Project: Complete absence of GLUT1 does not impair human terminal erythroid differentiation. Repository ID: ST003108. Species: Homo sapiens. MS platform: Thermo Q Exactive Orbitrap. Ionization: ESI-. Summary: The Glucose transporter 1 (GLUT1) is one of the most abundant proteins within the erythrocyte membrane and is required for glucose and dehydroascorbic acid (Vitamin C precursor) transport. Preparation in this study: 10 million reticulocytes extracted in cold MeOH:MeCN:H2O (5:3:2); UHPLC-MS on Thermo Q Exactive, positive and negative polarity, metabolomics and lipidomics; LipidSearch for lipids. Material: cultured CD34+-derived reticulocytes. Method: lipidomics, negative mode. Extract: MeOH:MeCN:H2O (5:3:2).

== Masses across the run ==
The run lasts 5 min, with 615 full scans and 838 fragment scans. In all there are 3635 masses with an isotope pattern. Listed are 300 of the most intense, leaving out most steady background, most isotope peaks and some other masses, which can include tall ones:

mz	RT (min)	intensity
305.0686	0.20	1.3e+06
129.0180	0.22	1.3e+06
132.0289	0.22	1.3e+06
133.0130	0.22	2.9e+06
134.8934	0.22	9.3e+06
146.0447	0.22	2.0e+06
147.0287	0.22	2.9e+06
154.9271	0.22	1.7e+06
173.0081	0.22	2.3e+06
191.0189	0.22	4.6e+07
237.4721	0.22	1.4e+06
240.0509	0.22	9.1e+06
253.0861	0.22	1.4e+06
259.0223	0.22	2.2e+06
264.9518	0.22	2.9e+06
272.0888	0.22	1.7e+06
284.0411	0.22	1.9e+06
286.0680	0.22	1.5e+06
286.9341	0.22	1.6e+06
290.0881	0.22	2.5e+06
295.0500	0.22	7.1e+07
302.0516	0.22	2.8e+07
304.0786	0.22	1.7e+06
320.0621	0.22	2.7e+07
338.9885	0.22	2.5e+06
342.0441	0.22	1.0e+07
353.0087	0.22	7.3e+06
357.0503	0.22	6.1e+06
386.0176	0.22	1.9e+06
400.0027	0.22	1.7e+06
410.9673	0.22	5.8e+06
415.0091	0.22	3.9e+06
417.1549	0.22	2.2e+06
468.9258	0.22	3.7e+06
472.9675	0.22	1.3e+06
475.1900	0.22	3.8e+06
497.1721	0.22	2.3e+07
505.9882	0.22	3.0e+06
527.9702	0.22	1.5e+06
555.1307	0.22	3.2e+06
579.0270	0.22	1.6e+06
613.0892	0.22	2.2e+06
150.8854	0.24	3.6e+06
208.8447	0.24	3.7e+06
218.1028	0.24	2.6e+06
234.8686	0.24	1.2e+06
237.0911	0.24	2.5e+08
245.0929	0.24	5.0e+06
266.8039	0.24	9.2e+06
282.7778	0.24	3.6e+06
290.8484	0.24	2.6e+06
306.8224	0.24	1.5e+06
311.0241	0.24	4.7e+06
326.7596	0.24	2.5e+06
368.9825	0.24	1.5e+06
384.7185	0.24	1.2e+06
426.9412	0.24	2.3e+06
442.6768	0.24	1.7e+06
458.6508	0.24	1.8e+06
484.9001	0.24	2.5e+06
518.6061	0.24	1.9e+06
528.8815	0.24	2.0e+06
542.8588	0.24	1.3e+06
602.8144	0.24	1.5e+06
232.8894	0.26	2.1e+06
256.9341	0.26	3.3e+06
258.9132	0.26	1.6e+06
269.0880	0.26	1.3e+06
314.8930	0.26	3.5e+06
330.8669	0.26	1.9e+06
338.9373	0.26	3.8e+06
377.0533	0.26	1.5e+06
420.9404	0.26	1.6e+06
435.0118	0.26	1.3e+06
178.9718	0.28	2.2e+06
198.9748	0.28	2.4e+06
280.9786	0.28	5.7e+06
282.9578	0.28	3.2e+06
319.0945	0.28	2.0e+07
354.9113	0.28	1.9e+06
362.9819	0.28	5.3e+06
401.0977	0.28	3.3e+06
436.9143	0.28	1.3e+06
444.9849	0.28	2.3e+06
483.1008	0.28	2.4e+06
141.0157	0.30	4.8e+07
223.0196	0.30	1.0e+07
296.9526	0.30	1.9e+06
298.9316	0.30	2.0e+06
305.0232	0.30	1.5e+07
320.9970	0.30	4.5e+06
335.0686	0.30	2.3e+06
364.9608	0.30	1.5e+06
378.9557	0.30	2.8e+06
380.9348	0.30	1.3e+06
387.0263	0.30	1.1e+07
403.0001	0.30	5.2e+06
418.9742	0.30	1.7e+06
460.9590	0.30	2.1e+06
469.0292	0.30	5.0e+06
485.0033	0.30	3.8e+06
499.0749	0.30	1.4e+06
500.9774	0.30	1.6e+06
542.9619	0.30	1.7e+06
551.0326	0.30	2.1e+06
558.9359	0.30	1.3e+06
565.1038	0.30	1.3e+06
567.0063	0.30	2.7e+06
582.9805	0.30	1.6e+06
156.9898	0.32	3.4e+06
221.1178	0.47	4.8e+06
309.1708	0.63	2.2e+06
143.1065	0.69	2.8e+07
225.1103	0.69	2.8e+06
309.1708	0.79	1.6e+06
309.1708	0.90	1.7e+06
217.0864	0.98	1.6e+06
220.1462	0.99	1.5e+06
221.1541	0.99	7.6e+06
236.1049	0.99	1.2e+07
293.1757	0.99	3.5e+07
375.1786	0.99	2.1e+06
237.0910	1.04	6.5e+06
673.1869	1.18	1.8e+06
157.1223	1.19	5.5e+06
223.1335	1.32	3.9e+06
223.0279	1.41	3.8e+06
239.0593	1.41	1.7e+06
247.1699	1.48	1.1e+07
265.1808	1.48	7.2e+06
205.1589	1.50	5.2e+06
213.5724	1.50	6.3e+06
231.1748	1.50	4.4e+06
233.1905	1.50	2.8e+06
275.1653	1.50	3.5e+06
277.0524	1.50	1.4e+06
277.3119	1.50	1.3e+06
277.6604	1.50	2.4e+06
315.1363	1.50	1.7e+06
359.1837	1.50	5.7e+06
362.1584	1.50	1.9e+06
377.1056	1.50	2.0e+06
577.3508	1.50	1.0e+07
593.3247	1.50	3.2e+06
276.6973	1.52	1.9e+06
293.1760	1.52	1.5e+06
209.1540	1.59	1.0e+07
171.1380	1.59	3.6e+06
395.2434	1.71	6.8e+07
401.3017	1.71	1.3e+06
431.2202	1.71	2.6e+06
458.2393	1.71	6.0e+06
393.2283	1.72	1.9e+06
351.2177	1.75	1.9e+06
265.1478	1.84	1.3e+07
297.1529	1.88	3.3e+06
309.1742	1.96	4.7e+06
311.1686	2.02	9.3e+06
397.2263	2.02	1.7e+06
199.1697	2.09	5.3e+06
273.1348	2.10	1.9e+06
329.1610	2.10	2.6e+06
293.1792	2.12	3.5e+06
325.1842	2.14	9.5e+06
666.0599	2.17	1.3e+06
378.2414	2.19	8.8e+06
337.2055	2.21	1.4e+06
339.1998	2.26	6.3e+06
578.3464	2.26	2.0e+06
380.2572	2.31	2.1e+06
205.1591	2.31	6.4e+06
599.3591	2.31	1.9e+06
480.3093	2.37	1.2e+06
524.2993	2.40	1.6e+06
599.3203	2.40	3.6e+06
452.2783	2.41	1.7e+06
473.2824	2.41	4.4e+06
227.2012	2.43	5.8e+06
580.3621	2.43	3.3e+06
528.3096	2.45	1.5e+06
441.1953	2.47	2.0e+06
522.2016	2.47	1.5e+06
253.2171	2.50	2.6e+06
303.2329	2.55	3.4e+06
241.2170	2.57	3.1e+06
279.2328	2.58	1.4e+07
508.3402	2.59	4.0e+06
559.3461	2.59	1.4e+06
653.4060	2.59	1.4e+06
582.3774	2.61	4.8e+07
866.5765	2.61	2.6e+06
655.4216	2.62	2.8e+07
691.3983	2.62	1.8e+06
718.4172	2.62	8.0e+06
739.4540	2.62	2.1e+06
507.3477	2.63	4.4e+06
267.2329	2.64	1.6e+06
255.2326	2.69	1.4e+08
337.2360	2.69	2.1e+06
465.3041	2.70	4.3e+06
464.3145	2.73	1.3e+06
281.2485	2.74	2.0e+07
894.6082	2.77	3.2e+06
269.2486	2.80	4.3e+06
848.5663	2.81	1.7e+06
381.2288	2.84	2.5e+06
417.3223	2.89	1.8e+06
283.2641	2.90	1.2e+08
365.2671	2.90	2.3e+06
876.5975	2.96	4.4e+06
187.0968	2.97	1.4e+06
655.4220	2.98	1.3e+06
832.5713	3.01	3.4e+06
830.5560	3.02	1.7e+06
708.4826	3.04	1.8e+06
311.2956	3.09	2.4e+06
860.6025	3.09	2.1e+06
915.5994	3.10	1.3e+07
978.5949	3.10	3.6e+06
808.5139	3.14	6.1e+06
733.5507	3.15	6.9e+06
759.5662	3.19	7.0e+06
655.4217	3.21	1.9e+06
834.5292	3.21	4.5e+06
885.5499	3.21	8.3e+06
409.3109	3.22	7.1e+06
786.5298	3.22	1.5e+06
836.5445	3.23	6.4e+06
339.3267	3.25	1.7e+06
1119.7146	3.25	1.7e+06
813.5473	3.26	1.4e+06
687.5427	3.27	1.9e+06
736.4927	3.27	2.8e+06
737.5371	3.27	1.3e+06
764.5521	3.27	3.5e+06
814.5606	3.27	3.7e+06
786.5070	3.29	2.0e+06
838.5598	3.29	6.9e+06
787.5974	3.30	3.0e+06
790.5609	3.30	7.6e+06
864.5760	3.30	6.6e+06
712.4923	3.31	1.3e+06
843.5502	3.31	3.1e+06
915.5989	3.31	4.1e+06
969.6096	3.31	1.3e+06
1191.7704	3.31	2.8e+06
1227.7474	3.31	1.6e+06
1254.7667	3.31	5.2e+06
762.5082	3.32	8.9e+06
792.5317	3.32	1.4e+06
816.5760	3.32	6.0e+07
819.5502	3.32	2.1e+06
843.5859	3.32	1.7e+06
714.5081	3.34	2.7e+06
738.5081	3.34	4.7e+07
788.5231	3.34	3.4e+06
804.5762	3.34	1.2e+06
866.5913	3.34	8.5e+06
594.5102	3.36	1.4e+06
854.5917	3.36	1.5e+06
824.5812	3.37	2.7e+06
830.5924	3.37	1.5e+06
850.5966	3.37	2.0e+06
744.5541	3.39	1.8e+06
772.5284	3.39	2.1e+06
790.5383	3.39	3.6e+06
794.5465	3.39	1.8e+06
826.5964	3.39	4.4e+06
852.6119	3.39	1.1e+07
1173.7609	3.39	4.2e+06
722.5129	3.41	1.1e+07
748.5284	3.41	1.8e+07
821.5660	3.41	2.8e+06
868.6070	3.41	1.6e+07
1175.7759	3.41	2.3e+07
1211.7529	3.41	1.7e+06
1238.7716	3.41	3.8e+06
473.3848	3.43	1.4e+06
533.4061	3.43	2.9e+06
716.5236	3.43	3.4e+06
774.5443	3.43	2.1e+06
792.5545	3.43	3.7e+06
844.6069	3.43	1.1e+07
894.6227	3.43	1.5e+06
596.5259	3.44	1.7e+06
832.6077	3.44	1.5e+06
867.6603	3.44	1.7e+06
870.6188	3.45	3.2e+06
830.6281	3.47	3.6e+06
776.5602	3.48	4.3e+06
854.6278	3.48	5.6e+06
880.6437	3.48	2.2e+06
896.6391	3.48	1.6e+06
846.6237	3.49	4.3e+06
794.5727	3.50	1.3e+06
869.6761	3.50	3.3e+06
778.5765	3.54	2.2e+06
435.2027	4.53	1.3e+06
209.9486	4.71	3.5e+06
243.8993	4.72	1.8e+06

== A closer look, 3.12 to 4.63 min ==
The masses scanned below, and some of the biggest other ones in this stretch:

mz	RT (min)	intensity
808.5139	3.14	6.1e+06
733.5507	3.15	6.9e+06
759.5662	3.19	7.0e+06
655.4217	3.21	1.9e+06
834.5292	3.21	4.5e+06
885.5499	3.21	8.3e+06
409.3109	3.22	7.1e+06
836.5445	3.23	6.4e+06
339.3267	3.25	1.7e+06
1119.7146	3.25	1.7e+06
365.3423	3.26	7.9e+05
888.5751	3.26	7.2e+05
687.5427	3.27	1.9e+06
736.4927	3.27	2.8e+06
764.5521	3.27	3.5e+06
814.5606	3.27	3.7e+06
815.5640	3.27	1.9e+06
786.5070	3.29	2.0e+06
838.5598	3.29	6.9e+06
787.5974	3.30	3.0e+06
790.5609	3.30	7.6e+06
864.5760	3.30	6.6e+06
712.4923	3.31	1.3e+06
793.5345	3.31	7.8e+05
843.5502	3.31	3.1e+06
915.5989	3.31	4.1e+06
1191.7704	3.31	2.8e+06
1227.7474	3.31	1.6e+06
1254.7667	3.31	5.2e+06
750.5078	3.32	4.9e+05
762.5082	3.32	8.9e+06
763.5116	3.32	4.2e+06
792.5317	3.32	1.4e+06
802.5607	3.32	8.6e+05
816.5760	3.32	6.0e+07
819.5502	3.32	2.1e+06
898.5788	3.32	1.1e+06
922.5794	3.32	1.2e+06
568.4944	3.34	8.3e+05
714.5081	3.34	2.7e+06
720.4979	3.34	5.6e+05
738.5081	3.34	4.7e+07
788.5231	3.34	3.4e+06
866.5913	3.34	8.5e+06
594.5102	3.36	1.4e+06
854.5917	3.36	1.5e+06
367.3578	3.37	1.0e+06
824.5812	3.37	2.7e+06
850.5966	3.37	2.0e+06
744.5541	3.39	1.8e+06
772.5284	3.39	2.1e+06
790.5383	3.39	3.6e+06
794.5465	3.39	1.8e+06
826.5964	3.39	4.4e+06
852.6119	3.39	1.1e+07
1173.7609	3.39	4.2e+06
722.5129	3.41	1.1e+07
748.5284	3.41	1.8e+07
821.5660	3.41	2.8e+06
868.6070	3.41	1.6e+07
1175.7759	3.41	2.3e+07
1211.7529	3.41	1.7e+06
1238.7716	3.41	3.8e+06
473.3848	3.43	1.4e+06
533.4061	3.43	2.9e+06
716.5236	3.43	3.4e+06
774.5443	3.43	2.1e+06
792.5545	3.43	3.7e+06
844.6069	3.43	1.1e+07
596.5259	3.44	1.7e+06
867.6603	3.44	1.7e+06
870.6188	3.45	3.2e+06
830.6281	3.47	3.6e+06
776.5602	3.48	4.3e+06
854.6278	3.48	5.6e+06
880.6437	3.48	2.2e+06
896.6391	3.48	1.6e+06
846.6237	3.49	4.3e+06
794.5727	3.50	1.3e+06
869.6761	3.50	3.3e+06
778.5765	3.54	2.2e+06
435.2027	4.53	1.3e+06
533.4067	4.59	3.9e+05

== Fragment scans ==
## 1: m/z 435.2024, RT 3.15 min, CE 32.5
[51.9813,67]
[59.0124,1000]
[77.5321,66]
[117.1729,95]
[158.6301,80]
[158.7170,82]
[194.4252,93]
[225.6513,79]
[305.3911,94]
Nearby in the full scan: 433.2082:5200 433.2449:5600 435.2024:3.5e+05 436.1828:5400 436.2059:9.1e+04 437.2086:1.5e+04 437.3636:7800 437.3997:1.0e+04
Best ion formula, uncertain: C23H31O8-. This scan alone may not settle the call.

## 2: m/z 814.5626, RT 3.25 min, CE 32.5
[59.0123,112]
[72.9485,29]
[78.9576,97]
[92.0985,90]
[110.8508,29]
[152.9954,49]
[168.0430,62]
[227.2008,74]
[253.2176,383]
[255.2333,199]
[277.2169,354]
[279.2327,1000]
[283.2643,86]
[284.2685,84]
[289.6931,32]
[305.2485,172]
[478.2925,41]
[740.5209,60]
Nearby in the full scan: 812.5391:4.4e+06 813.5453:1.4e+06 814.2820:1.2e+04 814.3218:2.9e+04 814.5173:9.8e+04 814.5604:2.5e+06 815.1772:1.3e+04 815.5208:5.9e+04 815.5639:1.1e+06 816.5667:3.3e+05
[M+CH3COO]- of PC 34:3, C42H78NO8P (rule-based lipid annotation).
Peaks:
  740.5209 C41H75NO8P-
  478.2925 C23H45NO7P-
  279.2327 C18H31O2-
  277.2169 C18H29O2-
  227.2008 C14H27O2-
  168.0430 C4H11NO4P-
  152.9954 C3H6O5P-

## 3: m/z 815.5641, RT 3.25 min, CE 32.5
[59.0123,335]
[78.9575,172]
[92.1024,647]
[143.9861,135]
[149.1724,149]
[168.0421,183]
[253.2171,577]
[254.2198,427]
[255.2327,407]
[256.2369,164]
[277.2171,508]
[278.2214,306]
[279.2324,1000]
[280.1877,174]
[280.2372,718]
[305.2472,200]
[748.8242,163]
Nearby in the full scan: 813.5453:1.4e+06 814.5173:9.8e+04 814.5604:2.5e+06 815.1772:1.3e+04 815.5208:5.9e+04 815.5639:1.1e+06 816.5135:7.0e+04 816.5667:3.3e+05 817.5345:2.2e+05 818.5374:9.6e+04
Best ion formula, uncertain: C44H81NO10P-. The selected precursor is its M+1 isotope peak.

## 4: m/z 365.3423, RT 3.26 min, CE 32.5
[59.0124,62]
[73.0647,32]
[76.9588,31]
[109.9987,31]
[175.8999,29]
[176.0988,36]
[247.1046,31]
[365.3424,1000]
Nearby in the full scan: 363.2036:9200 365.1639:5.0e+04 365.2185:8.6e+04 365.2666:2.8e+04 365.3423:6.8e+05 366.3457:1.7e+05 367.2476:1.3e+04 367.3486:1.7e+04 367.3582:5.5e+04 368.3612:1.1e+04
Best ion formula, uncertain: C24H45O2-.

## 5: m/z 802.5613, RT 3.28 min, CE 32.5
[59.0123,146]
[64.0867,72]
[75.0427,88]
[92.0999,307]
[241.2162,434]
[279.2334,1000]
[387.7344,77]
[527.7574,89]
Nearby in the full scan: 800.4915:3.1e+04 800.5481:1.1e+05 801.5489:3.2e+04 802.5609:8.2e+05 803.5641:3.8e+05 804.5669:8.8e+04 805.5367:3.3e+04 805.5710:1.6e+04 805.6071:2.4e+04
Ion formula C43H81NO10P-; adduct and structure open. This scan alone may not settle the call.

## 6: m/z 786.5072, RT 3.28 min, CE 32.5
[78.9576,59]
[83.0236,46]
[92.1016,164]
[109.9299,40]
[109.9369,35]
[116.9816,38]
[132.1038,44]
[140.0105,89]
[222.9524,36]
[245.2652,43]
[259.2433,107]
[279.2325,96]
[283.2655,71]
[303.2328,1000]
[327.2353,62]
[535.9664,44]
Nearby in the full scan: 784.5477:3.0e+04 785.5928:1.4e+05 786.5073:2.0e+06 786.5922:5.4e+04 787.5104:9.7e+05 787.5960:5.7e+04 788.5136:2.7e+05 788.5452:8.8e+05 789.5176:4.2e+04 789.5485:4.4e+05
Lipid PE 38:5 (C43H76NO8P, [M+Na-2H]-); chains and positions are not fixed. This ion alone may not settle the call.
Peaks:
  279.2325 C18H31O2-

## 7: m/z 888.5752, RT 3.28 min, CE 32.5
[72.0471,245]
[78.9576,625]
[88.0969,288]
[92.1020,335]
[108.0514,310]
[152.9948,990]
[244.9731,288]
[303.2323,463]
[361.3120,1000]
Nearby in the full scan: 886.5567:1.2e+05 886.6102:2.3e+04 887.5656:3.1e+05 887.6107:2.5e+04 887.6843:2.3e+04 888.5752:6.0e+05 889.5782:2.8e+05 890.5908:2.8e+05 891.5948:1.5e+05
Best ion formula, uncertain: C50H83NO10P-. This scan alone may not settle the call.

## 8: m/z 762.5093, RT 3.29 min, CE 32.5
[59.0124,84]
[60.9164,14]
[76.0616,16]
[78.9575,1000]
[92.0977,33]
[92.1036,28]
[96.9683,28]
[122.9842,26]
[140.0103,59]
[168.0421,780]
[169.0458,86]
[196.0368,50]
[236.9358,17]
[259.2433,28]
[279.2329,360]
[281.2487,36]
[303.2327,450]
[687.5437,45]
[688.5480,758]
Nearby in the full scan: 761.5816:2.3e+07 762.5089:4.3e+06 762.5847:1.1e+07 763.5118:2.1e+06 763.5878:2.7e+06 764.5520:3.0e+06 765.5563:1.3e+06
Best ion formula, uncertain: C43H73NO8P-. Some main peaks are unassigned, so the spectrum may be mixed. The spectrum may be mixed.

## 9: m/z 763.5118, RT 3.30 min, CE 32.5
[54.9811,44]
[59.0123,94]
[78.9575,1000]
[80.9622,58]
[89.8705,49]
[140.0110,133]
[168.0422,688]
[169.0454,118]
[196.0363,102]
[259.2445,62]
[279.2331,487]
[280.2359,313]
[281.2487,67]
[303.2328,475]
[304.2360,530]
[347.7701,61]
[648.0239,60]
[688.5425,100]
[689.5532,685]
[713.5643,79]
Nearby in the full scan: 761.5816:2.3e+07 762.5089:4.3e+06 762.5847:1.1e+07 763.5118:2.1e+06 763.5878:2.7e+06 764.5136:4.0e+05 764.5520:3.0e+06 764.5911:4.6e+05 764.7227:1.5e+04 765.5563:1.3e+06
Best ion formula, uncertain: C43H73NO8P-. The selected precursor is its M+1 isotope peak. The spectrum may be mixed.

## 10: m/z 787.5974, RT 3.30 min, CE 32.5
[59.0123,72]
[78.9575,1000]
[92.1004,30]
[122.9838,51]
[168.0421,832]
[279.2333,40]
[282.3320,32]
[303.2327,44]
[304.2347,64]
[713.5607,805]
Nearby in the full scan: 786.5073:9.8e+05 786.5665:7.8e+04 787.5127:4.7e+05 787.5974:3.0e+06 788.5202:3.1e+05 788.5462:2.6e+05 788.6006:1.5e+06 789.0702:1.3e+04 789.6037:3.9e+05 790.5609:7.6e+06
Ion formula C43H84N2O8P-; adduct and structure open.

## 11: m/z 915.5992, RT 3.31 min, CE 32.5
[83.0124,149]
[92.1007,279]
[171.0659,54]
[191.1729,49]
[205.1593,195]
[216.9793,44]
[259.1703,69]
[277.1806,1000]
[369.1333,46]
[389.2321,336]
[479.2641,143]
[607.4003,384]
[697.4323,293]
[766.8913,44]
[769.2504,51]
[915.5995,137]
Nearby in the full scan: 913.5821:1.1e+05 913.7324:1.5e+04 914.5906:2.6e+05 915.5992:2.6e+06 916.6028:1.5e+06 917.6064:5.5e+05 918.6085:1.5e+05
Tentatively CC(C)(C)c1cc(CCC(=O)OCC(CO)(COC(=O)CCc2cc(C(C)(C)C)c(O)c(C(C)(C)C)c2)COC(=O)CCc2cc(C(C)(C)C)c(O)c(C(C)(C)C)c2)cc(C(C)(C)C)c1O (C56H84O10, [M-H]-).
Structure candidates for C56H84O10 [M-H]-, most likely first:
  55% CC(C)(C)c1cc(CCC(=O)OCC(CO)(COC(=O)CCc2cc(C(C)(C)C)c(O)c(C(C)(C)C)c2)COC(=O)CCc2cc(C(C)(C)C)c(O)c(C(C)(C)C)c2)cc(C(C)(C)C)c1O
  45% something else
Peaks:
  915.5995 C56H83O10- precursor
  479.2641 C26H39O8-
  389.2321 C23H33O5-
  369.1333 C21H21O6-
  277.1806 C17H25O3-
  205.1593 C14H21O-
  171.0659 C8H11O4-

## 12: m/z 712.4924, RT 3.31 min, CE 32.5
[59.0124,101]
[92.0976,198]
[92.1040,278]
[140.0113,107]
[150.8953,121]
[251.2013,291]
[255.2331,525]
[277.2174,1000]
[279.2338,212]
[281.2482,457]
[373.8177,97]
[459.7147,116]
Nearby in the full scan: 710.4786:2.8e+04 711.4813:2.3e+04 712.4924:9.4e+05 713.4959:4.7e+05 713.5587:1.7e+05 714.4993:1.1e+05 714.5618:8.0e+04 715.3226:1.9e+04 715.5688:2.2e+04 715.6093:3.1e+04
PE 34:3, C39H72NO8P, [M-H]-; phosphatidylethanolamine by its class-specific fragments.
Peaks:
  281.2482 C18H33O2-
  251.2013 C16H27O2-
  140.0113 C2H7NO4P-

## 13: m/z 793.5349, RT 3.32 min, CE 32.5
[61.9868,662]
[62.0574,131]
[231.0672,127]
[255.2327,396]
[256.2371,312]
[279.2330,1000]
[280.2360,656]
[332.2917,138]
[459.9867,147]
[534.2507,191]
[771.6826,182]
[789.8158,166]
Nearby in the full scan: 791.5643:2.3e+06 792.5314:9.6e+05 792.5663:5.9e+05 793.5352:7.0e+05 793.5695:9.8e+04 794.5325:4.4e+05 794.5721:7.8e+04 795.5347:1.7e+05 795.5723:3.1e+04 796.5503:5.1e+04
Best ion formula, uncertain: C42H80ClNO8P-. The selected precursor is its M+1 isotope peak.

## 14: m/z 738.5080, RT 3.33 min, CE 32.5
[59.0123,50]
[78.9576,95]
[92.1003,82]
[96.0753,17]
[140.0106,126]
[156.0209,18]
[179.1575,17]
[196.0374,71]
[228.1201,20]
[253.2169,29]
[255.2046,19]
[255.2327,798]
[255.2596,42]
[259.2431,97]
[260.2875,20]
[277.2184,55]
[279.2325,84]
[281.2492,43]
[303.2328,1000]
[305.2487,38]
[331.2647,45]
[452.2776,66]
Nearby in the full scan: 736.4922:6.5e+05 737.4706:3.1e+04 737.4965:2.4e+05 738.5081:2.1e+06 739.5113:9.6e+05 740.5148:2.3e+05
phosphatidylethanolamine; PE 16:0_20:4; C41H74NO8P; [M-H]-.
Peaks:
  452.2776 C21H43NO7P-
  279.2325 C18H31O2-
  255.2327 C16H31O2-
  196.0374 C5H11NO5P-
  140.0106 C2H7NO4P-

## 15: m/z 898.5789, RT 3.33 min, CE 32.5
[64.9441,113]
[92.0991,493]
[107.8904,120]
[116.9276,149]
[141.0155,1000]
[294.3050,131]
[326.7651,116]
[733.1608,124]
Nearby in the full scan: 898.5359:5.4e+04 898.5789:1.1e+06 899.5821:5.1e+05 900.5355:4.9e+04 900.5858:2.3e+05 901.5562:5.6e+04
Best ion formula, uncertain: C48H85NO12P-. This ion alone may not settle the call. Some main peaks are unassigned, so the spectrum may be mixed.

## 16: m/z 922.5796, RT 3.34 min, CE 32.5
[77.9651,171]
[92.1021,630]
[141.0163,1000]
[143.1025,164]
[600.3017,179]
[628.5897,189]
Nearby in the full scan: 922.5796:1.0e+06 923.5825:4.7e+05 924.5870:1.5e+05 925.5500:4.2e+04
Best ion formula, uncertain: C48H86NNaO12P-. This ion alone may not settle the call.
Peaks:
  141.0163 C4H6NaO4-

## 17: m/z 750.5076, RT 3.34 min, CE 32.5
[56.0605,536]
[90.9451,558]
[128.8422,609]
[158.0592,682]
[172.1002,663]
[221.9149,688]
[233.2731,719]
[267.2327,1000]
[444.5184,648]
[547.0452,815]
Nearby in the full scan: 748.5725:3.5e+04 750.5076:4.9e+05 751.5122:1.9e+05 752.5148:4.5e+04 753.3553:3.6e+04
Best ion formula, uncertain: C42H73NO8P-.

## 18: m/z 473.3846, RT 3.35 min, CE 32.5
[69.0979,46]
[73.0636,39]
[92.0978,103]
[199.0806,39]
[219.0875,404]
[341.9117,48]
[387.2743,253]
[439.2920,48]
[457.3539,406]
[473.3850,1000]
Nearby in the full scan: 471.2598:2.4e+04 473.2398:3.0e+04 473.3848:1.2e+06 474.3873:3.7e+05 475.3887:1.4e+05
Candidate ion formulas, none certain: C28H49N4O2-, score 0.13.

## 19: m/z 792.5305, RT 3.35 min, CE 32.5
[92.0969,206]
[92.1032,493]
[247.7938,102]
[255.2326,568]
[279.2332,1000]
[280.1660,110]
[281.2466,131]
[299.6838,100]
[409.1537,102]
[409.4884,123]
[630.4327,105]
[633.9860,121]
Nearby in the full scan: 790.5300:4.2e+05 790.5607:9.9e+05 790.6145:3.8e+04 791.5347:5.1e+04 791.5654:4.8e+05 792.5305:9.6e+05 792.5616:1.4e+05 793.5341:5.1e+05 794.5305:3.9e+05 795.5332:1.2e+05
Appears at about the same time as scan 5, and together they fit one molecule, C42H80NO8P, as [M+HCOO]- there and [M+Cl]- here. So this ion is probably C42H80ClNO8P-.

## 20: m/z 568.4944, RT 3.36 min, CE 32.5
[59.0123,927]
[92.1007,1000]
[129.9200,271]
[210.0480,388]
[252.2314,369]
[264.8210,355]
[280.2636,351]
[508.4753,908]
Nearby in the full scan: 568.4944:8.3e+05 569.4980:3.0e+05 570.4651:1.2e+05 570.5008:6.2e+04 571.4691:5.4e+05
Ion formula C34H66NO5-; adduct and structure open. Some main peaks are unassigned, so the spectrum may be mixed.

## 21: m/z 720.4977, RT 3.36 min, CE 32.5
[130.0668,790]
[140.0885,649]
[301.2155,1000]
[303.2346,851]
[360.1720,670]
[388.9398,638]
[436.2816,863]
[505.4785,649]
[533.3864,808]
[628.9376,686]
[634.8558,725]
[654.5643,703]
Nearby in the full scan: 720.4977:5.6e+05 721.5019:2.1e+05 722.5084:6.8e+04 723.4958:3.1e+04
Tentatively the lipid PE O-36:6 (C41H72NO7P, [M-H]-).

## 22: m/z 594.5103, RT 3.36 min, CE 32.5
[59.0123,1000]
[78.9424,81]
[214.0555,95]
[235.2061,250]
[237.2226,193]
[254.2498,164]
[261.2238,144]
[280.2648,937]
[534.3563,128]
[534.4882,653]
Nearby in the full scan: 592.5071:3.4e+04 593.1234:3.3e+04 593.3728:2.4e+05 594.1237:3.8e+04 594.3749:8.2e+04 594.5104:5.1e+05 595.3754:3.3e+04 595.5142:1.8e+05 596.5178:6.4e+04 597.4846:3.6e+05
Best ion formula, uncertain: C36H68NO5-. This scan alone may not settle the call.

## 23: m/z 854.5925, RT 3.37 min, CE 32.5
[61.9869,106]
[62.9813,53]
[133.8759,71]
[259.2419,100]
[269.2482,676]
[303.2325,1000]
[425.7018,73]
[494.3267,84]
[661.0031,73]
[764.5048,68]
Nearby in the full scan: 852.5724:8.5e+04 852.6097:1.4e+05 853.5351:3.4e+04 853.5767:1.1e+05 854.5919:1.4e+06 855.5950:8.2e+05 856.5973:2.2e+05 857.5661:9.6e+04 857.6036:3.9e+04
Ion formula C47H85NO10P-; adduct and structure open. Likely class: Glycerophospholipids.
Peaks:
  303.2325 C20H31O2-
  269.2482 C17H33O2-
  259.2419 C19H31-

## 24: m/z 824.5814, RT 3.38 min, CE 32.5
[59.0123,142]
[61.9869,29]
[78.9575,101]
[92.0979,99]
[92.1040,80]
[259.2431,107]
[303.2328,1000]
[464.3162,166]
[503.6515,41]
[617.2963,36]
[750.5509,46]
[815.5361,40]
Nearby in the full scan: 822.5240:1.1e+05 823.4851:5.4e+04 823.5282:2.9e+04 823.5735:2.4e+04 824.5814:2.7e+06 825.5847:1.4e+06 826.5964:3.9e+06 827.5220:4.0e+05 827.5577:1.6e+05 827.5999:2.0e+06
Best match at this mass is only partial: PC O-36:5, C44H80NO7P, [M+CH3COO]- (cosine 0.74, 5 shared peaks).

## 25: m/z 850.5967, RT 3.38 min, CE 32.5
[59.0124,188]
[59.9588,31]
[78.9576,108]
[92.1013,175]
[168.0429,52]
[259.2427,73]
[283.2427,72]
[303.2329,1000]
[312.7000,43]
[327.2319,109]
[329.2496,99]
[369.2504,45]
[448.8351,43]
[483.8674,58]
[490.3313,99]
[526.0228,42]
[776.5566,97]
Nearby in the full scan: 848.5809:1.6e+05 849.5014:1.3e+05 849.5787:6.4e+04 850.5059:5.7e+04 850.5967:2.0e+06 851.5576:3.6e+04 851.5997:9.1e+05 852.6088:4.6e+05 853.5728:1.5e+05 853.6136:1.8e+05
Lipid PC O-38:6 (C46H82NO7P, [M+CH3COO]-); chains and positions are not fixed.
Peaks:
  776.5566 C45H79NO7P-
  327.2319 C22H31O2-
  283.2427 C21H31-
  259.2427 C19H31-
  168.0429 C4H11NO4P-

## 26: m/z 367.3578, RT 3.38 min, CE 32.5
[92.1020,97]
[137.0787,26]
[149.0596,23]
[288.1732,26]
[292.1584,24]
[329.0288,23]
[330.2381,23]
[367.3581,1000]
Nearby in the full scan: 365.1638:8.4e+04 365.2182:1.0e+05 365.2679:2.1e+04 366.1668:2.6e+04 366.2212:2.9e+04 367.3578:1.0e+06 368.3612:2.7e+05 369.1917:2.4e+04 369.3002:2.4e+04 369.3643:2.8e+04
Best ion formula, uncertain: C24H47O2-.

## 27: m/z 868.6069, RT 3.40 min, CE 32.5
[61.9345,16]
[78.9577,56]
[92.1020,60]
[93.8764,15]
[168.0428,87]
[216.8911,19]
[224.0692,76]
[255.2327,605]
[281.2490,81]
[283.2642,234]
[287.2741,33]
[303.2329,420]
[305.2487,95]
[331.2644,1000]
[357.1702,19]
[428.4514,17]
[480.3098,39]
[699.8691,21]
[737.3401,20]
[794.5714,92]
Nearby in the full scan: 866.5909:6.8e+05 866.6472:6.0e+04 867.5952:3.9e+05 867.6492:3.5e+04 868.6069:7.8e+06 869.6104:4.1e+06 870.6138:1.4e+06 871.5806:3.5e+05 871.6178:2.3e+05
Fragments are those of a phosphatidylcholine. Mass fits PC 38:4, C46H84NO8P, as [M+CH3COO]-.
Peaks:
  255.2327 C16H31O2-
  224.0692 C7H15NO5P-
  168.0428 C4H11NO4P-

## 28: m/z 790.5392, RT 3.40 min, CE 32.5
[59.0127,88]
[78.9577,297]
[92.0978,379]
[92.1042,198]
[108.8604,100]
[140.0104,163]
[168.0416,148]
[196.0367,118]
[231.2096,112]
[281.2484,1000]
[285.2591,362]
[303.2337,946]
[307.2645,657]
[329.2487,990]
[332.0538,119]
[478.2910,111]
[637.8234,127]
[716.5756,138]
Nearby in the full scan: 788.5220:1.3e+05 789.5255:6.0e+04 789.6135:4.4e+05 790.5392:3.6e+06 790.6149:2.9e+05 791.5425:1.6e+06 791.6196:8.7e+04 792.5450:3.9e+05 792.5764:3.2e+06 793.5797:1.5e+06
Fragments are those of a phosphatidylethanolamine. Mass fits PE 18:1_22:5, C45H78NO8P, as [M-H]-.
Peaks:
  478.2910 C23H45NO7P-
  332.0538 C12H15NO8P-
  281.2484 C18H33O2-
  196.0367 C5H11NO5P-
  168.0416 C4H11NO4P-
  140.0104 C2H7NO4P-
  59.0127 C2H3O2-

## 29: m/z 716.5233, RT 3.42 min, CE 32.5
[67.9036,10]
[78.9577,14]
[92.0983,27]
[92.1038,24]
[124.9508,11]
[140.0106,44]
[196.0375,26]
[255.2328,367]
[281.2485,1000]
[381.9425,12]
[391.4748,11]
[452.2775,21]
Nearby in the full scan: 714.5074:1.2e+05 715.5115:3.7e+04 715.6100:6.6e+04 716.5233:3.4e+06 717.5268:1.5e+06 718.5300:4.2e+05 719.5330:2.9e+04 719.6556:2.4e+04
The fragments point to phosphatidylethanolamine: PE 16:0_18:1, C39H76NO8P, [M-H]-. Double-bond positions are not determined.
Peaks:
  255.2328 C16H31O2-
  140.0106 C2H7NO4P-

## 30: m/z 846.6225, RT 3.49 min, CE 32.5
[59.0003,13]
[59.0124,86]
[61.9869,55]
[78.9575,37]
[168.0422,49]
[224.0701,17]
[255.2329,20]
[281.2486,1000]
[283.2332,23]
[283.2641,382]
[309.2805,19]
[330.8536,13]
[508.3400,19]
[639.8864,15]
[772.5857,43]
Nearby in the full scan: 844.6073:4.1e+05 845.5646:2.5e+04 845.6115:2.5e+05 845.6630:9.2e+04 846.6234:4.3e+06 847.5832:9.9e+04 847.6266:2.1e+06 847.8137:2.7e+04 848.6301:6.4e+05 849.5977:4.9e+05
The fragments point to phosphatidylcholine: PC 18:0_18:1, C44H86NO8P, [M+CH3COO]-.
Peaks:
  283.2641 C18H35O2-
  168.0422 C4H11NO4P-

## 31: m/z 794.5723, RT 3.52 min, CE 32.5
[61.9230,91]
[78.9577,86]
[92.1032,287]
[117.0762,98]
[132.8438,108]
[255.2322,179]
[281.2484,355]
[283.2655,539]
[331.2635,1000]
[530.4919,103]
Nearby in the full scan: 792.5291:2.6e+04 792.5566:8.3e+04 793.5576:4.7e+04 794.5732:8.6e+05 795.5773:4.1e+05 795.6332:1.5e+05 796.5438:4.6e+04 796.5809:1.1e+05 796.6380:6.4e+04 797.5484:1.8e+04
Ion C45H81NO8P-, likely [M-H]- of C45H82NO8P; structure open. Likely class: Glycerophospholipids.
Peaks:
  530.4919 C35H64NO2-
  331.2635 C22H35O2-
  281.2484 C18H33O2-
  255.2322 C16H31O2-

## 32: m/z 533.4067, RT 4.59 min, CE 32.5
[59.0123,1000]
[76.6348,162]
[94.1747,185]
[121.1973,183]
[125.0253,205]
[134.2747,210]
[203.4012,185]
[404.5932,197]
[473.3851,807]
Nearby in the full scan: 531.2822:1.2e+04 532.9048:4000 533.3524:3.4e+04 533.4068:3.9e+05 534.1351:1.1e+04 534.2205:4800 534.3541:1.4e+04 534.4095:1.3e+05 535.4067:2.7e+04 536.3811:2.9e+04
Best ion formula, uncertain: C30H53N4O4-.
Peaks:
  473.3851 C28H49N4O2-

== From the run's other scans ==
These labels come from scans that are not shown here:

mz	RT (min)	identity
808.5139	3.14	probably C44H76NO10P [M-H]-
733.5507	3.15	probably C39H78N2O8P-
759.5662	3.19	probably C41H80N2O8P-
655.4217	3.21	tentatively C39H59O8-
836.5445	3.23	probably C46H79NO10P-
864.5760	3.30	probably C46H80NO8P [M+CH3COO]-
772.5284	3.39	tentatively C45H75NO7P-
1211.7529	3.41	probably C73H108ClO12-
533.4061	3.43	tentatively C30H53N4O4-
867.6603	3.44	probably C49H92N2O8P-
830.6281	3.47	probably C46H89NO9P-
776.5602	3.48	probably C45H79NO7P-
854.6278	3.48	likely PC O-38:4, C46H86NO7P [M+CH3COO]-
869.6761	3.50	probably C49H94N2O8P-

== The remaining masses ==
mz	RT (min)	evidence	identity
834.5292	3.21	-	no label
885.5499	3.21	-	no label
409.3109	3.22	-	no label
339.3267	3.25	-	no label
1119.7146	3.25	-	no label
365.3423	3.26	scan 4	tentatively C24H45O2-
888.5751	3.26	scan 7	tentatively C50H83NO10P-
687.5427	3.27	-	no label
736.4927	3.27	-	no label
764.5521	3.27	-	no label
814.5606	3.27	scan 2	PC 34:3, C42H78NO8P [M+CH3COO]-
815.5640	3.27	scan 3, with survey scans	probably an isotope peak of 814.5606
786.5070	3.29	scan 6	likely PE 38:5, C43H76NO8P [M+Na-2H]-
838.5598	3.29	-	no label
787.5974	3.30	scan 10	probably C43H84N2O8P-
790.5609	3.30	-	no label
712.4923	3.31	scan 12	PE 34:3, C39H72NO8P [M-H]-
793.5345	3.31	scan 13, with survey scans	probably an isotope peak of 792.5317
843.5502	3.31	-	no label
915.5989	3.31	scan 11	tentatively CC(C)(C)c1cc(CCC(=O)OCC(CO)(COC(=O)CCc2cc(C(C)(C)C)c(O)c(C(C)(C)C)c2)COC(=O)CCc2cc(C(C)(C)C)c(O)c(C(C)(C)C)c2)cc(C(C)(C)C)c1O, C56H84O10 [M-H]-, usually a lab contaminant
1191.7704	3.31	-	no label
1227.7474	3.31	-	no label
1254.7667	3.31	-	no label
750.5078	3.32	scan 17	tentatively C42H73NO8P-
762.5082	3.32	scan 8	tentatively C43H73NO8P- (the spectrum may be mixed)
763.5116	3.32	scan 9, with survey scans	probably an isotope peak of 762.5082
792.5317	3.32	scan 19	tentatively C42H80ClNO8P-, which with 802.5607, 816.5760 and 819.5502 fits [M+Cl]- of C42H80NO8P
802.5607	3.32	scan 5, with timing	probably [M+HCOO]- of the molecule that gives 792.5317 (tentatively C42H80NO8P)
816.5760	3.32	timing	probably [M+CH3COO]- of the molecule that gives 792.5317 (tentatively C42H80NO8P)
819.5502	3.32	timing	probably [M+NO3]- of the molecule that gives 792.5317 (tentatively C42H80NO8P)
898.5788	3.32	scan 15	tentatively C48H85NO12P- (the spectrum may be mixed)
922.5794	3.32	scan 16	tentatively C48H86NNaO12P-
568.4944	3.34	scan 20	probably C34H66NO5- (the spectrum may be mixed)
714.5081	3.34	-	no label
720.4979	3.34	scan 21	tentatively PE O-36:6, C41H72NO7P [M-H]-
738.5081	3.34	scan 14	PE 16:0_20:4, C41H74NO8P [M-H]-
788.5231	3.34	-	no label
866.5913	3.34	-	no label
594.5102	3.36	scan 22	tentatively C36H68NO5-
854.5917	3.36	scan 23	C47H85NO10P-
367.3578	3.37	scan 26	tentatively C24H47O2-
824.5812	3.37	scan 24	no label
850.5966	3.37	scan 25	PC O-38:6, C46H82NO7P [M+CH3COO]-
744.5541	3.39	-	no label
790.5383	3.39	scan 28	PE 18:1_22:5, C45H78NO8P [M-H]-
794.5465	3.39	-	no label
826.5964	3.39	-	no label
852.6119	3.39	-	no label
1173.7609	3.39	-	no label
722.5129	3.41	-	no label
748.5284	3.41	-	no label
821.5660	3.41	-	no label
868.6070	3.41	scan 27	PC 38:4, C46H84NO8P [M+CH3COO]-
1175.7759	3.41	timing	probably [M-H]- of the molecule that gives 1211.7529 (C73H108O12)
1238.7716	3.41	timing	probably [M+NO3]- of the molecule that gives 1211.7529 (C73H108O12)
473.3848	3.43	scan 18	no label
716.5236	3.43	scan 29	PE 16:0_18:1, C39H76NO8P [M-H]-
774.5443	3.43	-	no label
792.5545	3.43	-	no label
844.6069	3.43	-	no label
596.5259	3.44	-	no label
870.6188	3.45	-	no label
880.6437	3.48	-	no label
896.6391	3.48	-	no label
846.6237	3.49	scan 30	PC 18:0_18:1, C44H86NO8P [M+CH3COO]-
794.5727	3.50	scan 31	probably C45H82NO8P [M-H]-
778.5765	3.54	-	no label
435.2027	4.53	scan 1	tentatively C23H31O8-
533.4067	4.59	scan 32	tentatively C30H53N4O4-

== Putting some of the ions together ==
- At 3.32 min, 4 masses probably come from one molecule, C42H80NO8P: 792.5317 [M+Cl]-, 802.5607 [M+HCOO]-, 816.5760 [M+CH3COO]- and 819.5502 [M+NO3]-.
- At 3.41 min, 3 masses probably come from one molecule, C73H108O12: 1211.7529 [M+Cl]-, 1175.7759 [M-H]- and 1238.7716 [M+NO3]-.